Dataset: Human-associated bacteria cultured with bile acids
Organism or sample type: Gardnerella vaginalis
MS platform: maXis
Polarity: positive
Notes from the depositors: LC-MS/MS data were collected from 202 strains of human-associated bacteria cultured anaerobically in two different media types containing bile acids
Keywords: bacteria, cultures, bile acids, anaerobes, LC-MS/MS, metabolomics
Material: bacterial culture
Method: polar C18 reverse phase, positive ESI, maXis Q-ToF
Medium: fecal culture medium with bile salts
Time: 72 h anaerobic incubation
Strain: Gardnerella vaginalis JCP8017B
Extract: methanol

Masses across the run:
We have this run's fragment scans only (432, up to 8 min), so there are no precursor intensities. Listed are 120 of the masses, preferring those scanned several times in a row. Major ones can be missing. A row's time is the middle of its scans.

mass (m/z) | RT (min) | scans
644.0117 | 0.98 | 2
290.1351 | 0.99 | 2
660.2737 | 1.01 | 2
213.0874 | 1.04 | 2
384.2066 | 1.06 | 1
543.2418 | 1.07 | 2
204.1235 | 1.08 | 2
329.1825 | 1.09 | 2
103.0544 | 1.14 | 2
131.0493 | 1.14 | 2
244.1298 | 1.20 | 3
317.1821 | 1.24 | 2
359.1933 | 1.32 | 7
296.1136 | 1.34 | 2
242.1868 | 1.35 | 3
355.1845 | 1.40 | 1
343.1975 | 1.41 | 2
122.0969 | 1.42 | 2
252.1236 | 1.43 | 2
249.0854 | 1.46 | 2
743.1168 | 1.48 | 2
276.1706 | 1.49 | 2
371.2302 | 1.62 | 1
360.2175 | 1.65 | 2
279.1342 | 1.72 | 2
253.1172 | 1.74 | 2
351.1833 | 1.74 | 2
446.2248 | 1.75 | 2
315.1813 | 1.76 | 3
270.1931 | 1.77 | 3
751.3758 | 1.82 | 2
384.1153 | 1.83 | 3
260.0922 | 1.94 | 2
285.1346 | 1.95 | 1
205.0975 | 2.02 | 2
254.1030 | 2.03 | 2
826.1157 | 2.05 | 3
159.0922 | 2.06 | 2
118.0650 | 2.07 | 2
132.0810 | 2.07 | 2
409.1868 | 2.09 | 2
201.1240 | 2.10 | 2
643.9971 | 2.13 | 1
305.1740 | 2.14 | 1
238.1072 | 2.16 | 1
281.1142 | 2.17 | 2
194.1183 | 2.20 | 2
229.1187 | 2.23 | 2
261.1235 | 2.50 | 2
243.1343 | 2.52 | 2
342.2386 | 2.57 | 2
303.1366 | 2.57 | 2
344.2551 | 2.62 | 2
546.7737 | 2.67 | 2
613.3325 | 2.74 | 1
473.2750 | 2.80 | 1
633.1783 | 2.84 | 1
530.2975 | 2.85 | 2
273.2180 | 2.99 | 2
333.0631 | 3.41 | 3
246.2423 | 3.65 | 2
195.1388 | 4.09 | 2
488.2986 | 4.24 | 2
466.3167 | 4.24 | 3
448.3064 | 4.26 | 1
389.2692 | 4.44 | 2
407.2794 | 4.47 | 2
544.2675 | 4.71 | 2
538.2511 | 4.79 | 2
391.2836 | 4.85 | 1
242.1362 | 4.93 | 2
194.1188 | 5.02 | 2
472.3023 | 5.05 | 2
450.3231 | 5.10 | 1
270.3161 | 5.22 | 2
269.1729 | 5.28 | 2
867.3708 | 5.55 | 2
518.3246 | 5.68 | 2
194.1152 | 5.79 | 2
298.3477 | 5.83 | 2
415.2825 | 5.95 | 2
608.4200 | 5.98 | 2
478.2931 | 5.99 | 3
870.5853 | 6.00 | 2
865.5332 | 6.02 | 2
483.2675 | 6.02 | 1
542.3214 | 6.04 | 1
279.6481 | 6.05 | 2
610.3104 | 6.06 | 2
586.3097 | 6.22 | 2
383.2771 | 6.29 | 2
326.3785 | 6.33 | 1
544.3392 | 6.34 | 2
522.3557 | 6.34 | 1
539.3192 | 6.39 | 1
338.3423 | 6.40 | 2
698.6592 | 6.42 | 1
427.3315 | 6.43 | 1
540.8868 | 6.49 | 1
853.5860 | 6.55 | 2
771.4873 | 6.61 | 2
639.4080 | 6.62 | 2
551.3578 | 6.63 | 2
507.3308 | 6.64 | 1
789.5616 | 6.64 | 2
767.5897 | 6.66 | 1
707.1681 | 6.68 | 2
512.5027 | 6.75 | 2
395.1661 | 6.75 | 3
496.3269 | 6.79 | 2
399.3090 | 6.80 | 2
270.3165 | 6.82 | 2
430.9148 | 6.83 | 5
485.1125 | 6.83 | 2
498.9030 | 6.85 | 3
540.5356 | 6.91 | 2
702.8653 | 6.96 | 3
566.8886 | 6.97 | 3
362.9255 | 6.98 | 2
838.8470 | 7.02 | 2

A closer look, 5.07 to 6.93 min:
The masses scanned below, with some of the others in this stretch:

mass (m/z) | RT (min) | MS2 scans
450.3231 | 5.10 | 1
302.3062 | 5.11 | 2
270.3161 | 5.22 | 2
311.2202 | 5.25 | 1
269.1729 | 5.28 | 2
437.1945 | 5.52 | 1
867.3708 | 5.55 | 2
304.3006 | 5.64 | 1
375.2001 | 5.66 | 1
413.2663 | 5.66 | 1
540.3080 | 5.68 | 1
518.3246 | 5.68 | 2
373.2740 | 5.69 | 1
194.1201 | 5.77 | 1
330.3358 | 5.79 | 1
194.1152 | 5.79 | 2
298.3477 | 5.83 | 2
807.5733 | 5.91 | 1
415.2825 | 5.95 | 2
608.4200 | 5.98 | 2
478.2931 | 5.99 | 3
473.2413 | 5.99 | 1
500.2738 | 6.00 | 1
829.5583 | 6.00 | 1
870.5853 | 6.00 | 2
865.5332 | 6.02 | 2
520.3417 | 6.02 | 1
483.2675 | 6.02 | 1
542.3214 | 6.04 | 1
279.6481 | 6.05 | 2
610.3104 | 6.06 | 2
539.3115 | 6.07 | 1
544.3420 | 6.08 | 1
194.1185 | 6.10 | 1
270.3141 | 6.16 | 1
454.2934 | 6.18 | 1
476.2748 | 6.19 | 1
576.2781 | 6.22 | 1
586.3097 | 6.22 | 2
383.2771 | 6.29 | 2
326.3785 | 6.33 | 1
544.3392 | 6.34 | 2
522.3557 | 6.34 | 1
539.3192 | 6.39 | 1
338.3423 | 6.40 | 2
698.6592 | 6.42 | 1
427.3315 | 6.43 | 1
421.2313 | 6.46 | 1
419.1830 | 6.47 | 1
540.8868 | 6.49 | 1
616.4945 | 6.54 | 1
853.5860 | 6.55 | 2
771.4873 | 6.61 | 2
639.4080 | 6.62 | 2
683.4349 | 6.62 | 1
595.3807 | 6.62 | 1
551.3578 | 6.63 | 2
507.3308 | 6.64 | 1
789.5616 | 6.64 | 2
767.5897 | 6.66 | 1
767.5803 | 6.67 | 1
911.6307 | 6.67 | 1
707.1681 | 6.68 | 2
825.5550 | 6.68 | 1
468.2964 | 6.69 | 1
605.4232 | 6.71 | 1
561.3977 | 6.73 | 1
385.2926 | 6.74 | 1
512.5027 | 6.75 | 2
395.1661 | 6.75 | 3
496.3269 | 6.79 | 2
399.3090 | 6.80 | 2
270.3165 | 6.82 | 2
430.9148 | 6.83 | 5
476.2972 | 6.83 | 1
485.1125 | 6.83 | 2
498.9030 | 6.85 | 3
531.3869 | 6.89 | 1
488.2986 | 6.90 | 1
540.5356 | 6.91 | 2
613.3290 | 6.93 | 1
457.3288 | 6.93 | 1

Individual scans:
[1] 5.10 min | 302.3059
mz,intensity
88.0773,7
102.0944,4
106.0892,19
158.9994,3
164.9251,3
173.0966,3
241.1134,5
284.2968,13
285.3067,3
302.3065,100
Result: Composition C18H40NO2+; not identified further.

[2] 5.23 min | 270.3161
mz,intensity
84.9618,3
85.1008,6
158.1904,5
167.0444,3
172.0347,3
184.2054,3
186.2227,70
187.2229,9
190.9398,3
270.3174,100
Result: Composition C18H40N+; not identified further. (p = 0.91). Likely class: Organonitrogen compounds. This scan alone may not settle the call.
Assigned peaks: 85.1008 = C6H13+; 158.1904 = C10H24N+; 184.2054 = C12H26N+ loss of C6H14; 186.2227 = C12H28N+ loss of C6H12; 270.3174 = C18H40N+ precursor

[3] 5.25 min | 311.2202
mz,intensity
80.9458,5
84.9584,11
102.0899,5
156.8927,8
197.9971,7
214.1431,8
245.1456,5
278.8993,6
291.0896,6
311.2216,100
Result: Ion formula probably C16H32NaO4+. Another ion of the same compound would help confirm this.

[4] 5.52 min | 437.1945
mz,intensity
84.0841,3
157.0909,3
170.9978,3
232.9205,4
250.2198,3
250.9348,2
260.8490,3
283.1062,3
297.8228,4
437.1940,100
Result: Ion formula probably C24H30NaO6+. This scan alone may not settle the call.

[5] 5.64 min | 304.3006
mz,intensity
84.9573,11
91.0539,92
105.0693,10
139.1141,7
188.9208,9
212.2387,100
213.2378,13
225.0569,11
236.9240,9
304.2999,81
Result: [M]+ of C21H38N; probably Benzododecinium, CCCCCCCCCCCC[N+](C)(C)Cc1ccccc1 or a near isomer. (p = 0.87). Likely class: Benzene and substituted derivatives. This scan alone may not settle the call.
Assigned peaks: 91.0539 = C7H7+; 105.0693 = C8H9+; 212.2387 = C14H30N+ loss of C7H8; 304.2999 = C21H38N+ precursor

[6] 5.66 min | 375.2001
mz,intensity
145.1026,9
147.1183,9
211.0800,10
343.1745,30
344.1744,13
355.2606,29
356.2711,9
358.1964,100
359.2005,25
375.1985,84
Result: Neutral losses: CH4O to 343.1745. Formula: undetermined. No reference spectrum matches.

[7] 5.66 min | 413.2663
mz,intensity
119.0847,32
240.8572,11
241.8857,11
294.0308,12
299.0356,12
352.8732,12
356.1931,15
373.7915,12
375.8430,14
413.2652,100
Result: Ion formula probably C24H38NaO4+. This scan alone may not settle the call.

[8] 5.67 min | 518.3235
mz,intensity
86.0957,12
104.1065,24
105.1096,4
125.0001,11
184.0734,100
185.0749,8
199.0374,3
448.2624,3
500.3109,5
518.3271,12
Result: Lipid: LPC 18:3 (C26H48NO7P, [M+H]+).
Assigned peaks: 86.0957 = C5H12N+; 104.1065 = C5H14NO+; 125.0001 = C2H6O4P+; 184.0734 = C5H15NO4P+; 500.3109 = C26H47NO6P+ loss of H2O; 518.3271 = C26H49NO7P+ precursor

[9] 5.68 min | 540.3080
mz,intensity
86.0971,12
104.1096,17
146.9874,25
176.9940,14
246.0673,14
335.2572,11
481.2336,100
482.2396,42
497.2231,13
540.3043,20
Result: Comes out with scan 8, and together they fit one molecule, C26H48NO7P, as [M+H]+ there and [M+Na]+ here. Tentatively the lipid LPC 18:3 (C26H48NO7P, [M+Na]+). (p = 0.56).
Assigned peaks: 86.0971 = C5H12N+; 481.2336 = C23H39NaO7P+ loss of C3H9N; 540.3043 = C26H48NNaO7P+ precursor

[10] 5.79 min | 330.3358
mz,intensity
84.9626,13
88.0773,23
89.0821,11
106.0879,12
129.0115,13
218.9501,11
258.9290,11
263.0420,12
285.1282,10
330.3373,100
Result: Ion formula probably C20H44NO2+. Some main peaks are unassigned, so the spectrum may be mixed.

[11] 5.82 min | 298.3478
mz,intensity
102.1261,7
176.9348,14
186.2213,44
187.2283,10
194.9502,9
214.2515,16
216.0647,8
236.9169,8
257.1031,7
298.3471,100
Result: Ion formula probably C20H44N+.

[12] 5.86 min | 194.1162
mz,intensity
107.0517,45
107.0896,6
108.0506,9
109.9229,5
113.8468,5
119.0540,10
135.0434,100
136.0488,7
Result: Ion formula probably C11H16NO2+. This scan alone may not settle the call. (p = 0.87).
Assigned peaks: 135.0434 = C8H7O2+ loss of C3H9N

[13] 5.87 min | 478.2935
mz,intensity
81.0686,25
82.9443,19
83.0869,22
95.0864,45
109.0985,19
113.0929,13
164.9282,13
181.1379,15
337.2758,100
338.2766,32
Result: [M+H]+ of LPE 18:2, C23H44NO7P (rule-based lipid annotation).
Assigned peaks: 95.0864 = C7H11+; 337.2758 = C21H37O3+

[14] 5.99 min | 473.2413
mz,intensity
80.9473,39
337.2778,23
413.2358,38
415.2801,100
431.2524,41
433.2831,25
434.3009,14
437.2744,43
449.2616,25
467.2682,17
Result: Formula: undetermined. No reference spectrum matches.

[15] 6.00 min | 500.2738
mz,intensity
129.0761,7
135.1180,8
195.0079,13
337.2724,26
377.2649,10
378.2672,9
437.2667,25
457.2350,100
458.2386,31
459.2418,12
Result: Appears at about the same time as scan 13, and the two masses fit one molecule, C23H44NO7P, as [M+H]+ there and [M+Na]+ here. Probably LPE 18:2, C23H44NO7P, as [M+Na]+. (p = 0.74).
Assigned peaks: 377.2649 = C21H38NaO4+; 457.2350 = C21H39NaO7P+ loss of C2H5N

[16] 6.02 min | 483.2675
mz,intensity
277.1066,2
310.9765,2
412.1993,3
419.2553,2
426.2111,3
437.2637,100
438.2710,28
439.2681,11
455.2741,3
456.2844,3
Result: Neutral losses: CH2O2 to 437.2637. Formula candidates: C24H39N2O8+, score 0.25. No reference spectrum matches.

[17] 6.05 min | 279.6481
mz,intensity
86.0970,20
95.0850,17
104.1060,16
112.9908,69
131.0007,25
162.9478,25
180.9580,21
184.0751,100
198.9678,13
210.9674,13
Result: Formula: undetermined. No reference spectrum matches.

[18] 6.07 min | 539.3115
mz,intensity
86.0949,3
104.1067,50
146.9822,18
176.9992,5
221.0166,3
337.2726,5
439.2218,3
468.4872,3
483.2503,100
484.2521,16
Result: Neutral losses: C4H8 to 483.2503. By mass alone: 104.1067 C5H14NO+. Often a marker: 104.1067 (choline); isomers are possible. Formula: undetermined. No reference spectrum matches.

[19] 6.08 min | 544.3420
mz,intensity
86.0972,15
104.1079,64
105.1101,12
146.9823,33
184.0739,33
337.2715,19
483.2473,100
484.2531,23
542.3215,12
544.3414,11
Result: Ion formula probably C28H51NO7P+. Some main peaks are unassigned, so the spectrum may be mixed.

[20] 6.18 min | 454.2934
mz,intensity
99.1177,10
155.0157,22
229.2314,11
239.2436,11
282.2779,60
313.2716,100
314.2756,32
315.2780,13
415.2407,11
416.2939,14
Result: LPE 16:0, C21H44NO7P, [M+H]+; lysophosphatidylethanolamine by its class-specific fragments. Branching and the place of the chain on the backbone are not determined.
Assigned peaks: 99.1177 = C7H15+; 282.2779 = C18H36NO+

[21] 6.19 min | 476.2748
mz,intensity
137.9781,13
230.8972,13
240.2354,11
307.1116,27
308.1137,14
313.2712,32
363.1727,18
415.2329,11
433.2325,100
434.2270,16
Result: Comes out with scan 20, and together they fit one molecule, C21H44NO7P, as [M+H]+ there and [M+Na]+ here. Tentatively the lipid LPE 16:0 (C21H44NO7P, [M+Na]+).

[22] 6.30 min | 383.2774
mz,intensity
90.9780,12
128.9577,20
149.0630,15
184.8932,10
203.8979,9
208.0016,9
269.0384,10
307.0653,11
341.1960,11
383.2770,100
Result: Ion formula probably C20H40NaO5+. Another ion of the same compound would help confirm this.

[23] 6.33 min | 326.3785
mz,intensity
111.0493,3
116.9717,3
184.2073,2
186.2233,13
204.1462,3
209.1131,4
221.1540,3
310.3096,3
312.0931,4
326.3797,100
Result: Ion formula probably C22H48N+.

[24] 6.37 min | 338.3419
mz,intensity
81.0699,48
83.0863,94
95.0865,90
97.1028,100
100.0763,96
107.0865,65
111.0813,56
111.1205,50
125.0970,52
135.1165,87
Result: Composition C22H44NO+; not identified further. (p = 1.00). Likely class: Fatty Acyls.
Assigned peaks: 81.0699 = C6H9+; 83.0863 = C6H11+; 95.0865 = C7H11+; 100.0763 = C5H10NO+; 107.0865 = C8H11+; 111.0813 = C7H11O+; 125.0970 = C8H13O+; 135.1165 = C10H15+

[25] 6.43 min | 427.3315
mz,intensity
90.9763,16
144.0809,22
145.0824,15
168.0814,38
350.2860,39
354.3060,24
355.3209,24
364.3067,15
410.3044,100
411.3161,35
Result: Ion formula probably C27H43N2O2+. (p = 0.84).
Structure candidates for C27H39NO2 [M+NH4]+, most likely first: Veratramine, Cc1c(C(C)C2NCC(C)CC2O)ccc2c1CC1C2CC=C2CC(O)CCC21C (0.19); CC1=C2CC3C(CCC4=CC(=O)CCC43C)C2CCC12OC1CC(C)CNC1C2C (0.07); none of these (0.74)
Assigned peaks: 144.0809 = C10H10N+; 168.0814 = C12H10N+; 350.2860 = C25H36N+ loss of C2H7NO2; 364.3067 = C22H40N2O2+•; 410.3044 = C27H40NO2+ loss of NH3

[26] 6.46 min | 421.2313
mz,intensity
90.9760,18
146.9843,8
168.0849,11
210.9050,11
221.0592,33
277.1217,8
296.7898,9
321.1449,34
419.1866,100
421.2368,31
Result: Ion formula probably C18H39NaO7P+. Some main peaks are unassigned, so the spectrum may be mixed.

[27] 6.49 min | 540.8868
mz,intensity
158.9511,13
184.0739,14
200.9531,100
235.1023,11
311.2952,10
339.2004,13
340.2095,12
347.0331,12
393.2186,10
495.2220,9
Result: Likely inorganic or metal-containing ion. This scan alone may not settle the call. (p = 0.54)

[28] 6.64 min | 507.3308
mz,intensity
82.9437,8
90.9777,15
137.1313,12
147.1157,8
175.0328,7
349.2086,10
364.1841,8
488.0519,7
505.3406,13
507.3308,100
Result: Ion formula probably C29H47O7+. This scan alone may not settle the call.

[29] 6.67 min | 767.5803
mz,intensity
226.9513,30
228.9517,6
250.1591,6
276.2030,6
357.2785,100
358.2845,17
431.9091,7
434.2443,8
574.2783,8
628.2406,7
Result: Likely formula C48H78O7 ([M+H]+, ion C48H79O7+). (p = 0.74). Likely class: Steroids and steroid derivatives.
Structure candidates for C48H78O7 [M+H]+, most likely first: CC(CCC(=O)OC1CCC2(C)C(C1)CC(O)C1C2CCC2(C)C(C(C)CCC(=O)O)CCC12)C1CCC2C3C(O)CC4CC(O)CCC4(C)C3CCC12C (0.07); CC(CCC(=O)O)C1CCC2C3C(O)CC4CC(OC(=O)CCC(C)C5CCC6C7CCC8CC(O)CCC8(C)C7CC(O)C56C)CCC4(C)C3CCC12C (0.03); none of these (0.90)
Assigned peaks: 357.2785 = C24H37O2+

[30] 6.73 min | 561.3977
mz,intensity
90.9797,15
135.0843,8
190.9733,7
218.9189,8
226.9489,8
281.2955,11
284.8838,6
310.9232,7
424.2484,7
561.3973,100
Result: Ion formula probably C28H58NaO9+. This scan alone may not settle the call.

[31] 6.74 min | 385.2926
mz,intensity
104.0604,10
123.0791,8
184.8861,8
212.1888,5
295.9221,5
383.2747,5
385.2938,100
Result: Likely siloxane background ion. This scan alone may not settle the call. (p = 0.89)

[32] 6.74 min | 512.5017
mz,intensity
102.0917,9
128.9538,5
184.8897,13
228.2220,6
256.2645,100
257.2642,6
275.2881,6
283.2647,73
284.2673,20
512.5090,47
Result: Composition C32H66NO3+; not identified further. This scan alone may not settle the call. (p = 0.94).
Assigned peaks: 102.0917 = C5H12NO+; 256.2645 = C16H34NO+; 283.2647 = C18H35O2+; 512.5090 = C32H66NO3+ precursor

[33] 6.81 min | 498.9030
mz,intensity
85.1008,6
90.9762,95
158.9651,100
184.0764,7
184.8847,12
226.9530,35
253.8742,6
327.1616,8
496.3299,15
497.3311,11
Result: Likely salt cluster ion. (p = 0.80)

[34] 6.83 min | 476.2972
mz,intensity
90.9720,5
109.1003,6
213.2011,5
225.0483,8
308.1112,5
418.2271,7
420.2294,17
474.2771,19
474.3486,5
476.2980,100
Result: Ion formula probably C25H43NNaO6+. This scan alone may not settle the call.

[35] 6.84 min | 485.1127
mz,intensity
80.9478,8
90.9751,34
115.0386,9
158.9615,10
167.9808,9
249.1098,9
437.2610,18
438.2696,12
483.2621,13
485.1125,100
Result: Composition C23H21F3N2NaO3S+; not identified further. Another ion of the same compound would help confirm this.

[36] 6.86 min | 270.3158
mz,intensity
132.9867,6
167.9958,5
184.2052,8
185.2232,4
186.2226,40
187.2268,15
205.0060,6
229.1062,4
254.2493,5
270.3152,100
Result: Composition C18H40N+; not identified further. (p = 0.98). Likely class: Organonitrogen compounds. This scan alone may not settle the call.
Assigned peaks: 184.2052 = C12H26N+ loss of C6H14; 186.2226 = C12H28N+ loss of C6H12; 270.3152 = C18H40N+ precursor

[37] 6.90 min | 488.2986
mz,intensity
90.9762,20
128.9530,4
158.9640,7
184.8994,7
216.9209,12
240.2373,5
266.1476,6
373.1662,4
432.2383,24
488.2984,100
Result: Ion formula probably C26H43NNaO6+. This scan alone may not settle the call.

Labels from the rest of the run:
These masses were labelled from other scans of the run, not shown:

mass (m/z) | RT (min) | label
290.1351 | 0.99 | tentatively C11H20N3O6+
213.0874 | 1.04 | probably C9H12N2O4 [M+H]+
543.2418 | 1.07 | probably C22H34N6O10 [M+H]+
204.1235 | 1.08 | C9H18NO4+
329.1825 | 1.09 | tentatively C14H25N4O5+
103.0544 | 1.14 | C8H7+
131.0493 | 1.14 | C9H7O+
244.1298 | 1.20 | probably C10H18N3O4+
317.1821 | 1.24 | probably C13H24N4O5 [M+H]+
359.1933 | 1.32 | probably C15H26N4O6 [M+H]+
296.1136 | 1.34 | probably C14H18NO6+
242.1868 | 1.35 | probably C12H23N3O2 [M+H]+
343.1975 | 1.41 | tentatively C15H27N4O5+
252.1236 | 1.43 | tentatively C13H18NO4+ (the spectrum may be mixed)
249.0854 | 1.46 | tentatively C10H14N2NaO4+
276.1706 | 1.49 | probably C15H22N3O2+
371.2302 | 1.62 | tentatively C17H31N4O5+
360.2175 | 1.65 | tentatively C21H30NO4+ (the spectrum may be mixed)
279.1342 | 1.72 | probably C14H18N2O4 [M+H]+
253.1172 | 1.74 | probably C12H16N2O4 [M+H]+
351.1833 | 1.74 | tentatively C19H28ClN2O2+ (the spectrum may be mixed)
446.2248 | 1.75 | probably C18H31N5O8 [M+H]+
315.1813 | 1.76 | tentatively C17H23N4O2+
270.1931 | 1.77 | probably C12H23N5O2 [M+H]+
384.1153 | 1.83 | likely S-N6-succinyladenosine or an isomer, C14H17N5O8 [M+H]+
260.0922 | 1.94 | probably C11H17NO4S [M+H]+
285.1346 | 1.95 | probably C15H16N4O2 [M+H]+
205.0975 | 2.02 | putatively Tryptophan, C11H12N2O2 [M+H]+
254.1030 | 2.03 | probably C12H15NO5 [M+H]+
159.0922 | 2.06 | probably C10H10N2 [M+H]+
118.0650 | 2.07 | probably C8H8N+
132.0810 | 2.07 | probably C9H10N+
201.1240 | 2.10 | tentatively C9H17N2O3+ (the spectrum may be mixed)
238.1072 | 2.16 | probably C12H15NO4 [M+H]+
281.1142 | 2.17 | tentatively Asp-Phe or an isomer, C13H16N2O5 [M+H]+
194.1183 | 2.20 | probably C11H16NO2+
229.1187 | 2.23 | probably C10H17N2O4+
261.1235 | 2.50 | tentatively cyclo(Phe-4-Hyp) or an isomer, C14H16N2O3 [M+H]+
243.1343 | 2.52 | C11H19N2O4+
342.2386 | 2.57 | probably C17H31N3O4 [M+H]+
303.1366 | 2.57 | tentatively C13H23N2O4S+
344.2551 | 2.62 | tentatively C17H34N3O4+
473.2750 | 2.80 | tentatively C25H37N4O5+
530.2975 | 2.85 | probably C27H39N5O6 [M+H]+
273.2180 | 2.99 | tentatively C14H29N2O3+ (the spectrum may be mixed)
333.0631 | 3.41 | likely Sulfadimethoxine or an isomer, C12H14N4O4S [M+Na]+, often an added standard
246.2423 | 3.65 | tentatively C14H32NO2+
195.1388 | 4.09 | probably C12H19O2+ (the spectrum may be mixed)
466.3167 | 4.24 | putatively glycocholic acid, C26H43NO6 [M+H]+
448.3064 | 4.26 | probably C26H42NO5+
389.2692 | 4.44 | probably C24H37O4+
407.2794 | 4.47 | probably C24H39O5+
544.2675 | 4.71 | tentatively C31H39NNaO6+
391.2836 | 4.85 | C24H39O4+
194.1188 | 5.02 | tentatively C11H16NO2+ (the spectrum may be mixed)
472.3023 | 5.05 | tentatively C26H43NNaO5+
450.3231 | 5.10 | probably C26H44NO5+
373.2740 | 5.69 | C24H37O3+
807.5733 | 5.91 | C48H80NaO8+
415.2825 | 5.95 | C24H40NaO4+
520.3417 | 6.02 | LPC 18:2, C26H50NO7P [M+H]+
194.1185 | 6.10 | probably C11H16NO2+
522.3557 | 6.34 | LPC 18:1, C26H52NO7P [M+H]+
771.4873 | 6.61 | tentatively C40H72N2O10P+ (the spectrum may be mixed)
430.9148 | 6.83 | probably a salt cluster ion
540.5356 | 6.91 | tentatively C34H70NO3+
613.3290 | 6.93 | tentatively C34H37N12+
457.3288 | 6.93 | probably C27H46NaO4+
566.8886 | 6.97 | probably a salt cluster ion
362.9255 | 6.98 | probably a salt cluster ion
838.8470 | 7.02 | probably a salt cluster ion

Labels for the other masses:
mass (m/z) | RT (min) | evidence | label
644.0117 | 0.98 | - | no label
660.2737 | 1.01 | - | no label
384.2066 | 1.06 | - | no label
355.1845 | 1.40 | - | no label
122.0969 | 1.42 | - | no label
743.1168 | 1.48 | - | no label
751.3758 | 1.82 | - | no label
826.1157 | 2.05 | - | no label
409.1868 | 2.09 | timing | probably [2M+H]+ of the molecule that gives 205.0975 (putatively Tryptophan)
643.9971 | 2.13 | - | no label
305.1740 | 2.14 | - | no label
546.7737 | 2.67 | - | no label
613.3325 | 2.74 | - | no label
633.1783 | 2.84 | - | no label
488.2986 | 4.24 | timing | probably [M+Na]+ of the molecule that gives 466.3167 (putatively glycocholic acid)
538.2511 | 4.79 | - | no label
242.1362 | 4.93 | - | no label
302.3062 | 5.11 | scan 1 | probably C18H40NO2+
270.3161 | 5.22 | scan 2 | probably C18H40N+
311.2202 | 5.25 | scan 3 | tentatively C16H32NaO4+
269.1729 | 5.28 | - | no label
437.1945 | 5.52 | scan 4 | tentatively C24H30NaO6+
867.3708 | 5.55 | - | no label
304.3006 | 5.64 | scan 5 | likely Benzododecinium or an isomer, C21H38N [M]+, usually a lab contaminant
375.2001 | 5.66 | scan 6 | no label
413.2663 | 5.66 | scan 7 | tentatively C24H38NaO4+
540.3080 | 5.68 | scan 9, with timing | probably [M+Na]+ of the molecule that gives 518.3246 (LPC 18:3)
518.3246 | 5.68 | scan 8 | LPC 18:3, C26H48NO7P [M+H]+
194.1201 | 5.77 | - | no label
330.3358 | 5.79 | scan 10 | tentatively C20H44NO2+ (the spectrum may be mixed)
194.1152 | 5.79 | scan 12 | tentatively C11H16NO2+
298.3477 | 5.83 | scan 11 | tentatively C20H44N+
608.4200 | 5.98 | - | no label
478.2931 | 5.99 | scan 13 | LPE 18:2, C23H44NO7P [M+H]+
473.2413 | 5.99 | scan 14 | no label
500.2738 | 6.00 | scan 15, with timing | probably [M+Na]+ of the molecule that gives 478.2931 (LPE 18:2)
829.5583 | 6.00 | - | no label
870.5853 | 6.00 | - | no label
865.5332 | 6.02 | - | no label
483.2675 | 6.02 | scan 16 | no label
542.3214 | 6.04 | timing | probably [M+Na]+ of the molecule that gives 520.3417 (LPC 18:2)
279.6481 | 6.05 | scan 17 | no label
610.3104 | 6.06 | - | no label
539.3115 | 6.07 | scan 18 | no label
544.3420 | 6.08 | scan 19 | tentatively C28H51NO7P+ (the spectrum may be mixed)
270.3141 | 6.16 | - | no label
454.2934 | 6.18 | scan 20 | LPE 16:0, C21H44NO7P [M+H]+
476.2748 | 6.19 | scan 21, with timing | probably [M+Na]+ of the molecule that gives 454.2934 (LPE 16:0)
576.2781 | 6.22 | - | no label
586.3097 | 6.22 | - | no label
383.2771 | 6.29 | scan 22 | tentatively C20H40NaO5+
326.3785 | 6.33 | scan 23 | tentatively C22H48N+
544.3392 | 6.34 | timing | probably [M+Na]+ of the molecule that gives 522.3557 (LPC 18:1)
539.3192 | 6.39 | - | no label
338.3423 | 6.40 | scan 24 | C22H44NO+
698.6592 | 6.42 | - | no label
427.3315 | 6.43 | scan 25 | tentatively C27H43N2O2+
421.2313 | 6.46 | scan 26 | tentatively C18H39NaO7P+ (the spectrum may be mixed)
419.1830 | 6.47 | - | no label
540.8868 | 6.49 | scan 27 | probably an inorganic or metal-containing ion
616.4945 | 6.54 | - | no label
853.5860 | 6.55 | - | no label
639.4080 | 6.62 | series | probably a PEG-type polymer or detergent, one of a series with steps of C2H4O
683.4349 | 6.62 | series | probably a PEG-type polymer or detergent, one of a series with steps of C2H4O
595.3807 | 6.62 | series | probably a PEG-type polymer or detergent, one of a series with steps of C2H4O
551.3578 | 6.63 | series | probably a PEG-type polymer or detergent, one of a series with steps of C2H4O
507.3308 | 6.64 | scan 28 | tentatively C29H47O7+, in a PEG-type series, so probably a contaminant
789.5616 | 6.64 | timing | probably [M+Na]+ of the molecule that gives 767.5803 (C48H78O7)
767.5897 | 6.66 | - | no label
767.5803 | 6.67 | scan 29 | probably C48H78O7 [M+H]+
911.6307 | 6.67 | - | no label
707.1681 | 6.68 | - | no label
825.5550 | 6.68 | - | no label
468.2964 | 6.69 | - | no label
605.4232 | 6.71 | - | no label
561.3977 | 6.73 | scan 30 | tentatively C28H58NaO9+
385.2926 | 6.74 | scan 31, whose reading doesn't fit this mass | no label
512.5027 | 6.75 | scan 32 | probably C32H66NO3+
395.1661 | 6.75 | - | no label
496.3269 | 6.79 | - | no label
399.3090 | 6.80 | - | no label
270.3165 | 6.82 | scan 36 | probably C18H40N+
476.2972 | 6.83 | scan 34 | tentatively C25H43NNaO6+
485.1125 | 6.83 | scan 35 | probably C23H21F3N2NaO3S+
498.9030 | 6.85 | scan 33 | probably a salt cluster ion
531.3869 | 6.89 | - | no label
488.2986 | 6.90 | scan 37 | tentatively C26H43NNaO6+
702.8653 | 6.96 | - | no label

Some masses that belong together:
- At 2.02 min, 2 masses probably come from one molecule, putatively Tryptophan (C11H12N2O2): 205.0975 [M+H]+ and 409.1868 [2M+H]+.
- At 4.24 min, 2 masses probably come from one molecule, putatively glycocholic acid (C26H43NO6): 466.3167 [M+H]+ and 488.2986 [M+Na]+.
- At 5.68 min, 2 masses probably come from one molecule, LPC 18:3 (C26H48NO7P): 518.3246 [M+H]+ and 540.3080 [M+Na]+.
- At 5.99 min, 2 masses probably come from one molecule, LPE 18:2 (C23H44NO7P): 478.2931 [M+H]+ and 500.2738 [M+Na]+.
- At 6.02 min, 2 masses probably come from one molecule, LPC 18:2 (C26H50NO7P): 520.3417 [M+H]+ and 542.3214 [M+Na]+.
- At 6.18 min, 2 masses probably come from one molecule, LPE 16:0 (C21H44NO7P): 454.2934 [M+H]+ and 476.2748 [M+Na]+.
- At 6.34 min, 2 masses probably come from one molecule, LPC 18:1 (C26H52NO7P): 522.3557 [M+H]+ and 544.3392 [M+Na]+.
- At 6.67 min, 2 masses probably come from one molecule, C48H78O7: 767.5803 [M+H]+ and 789.5616 [M+Na]+.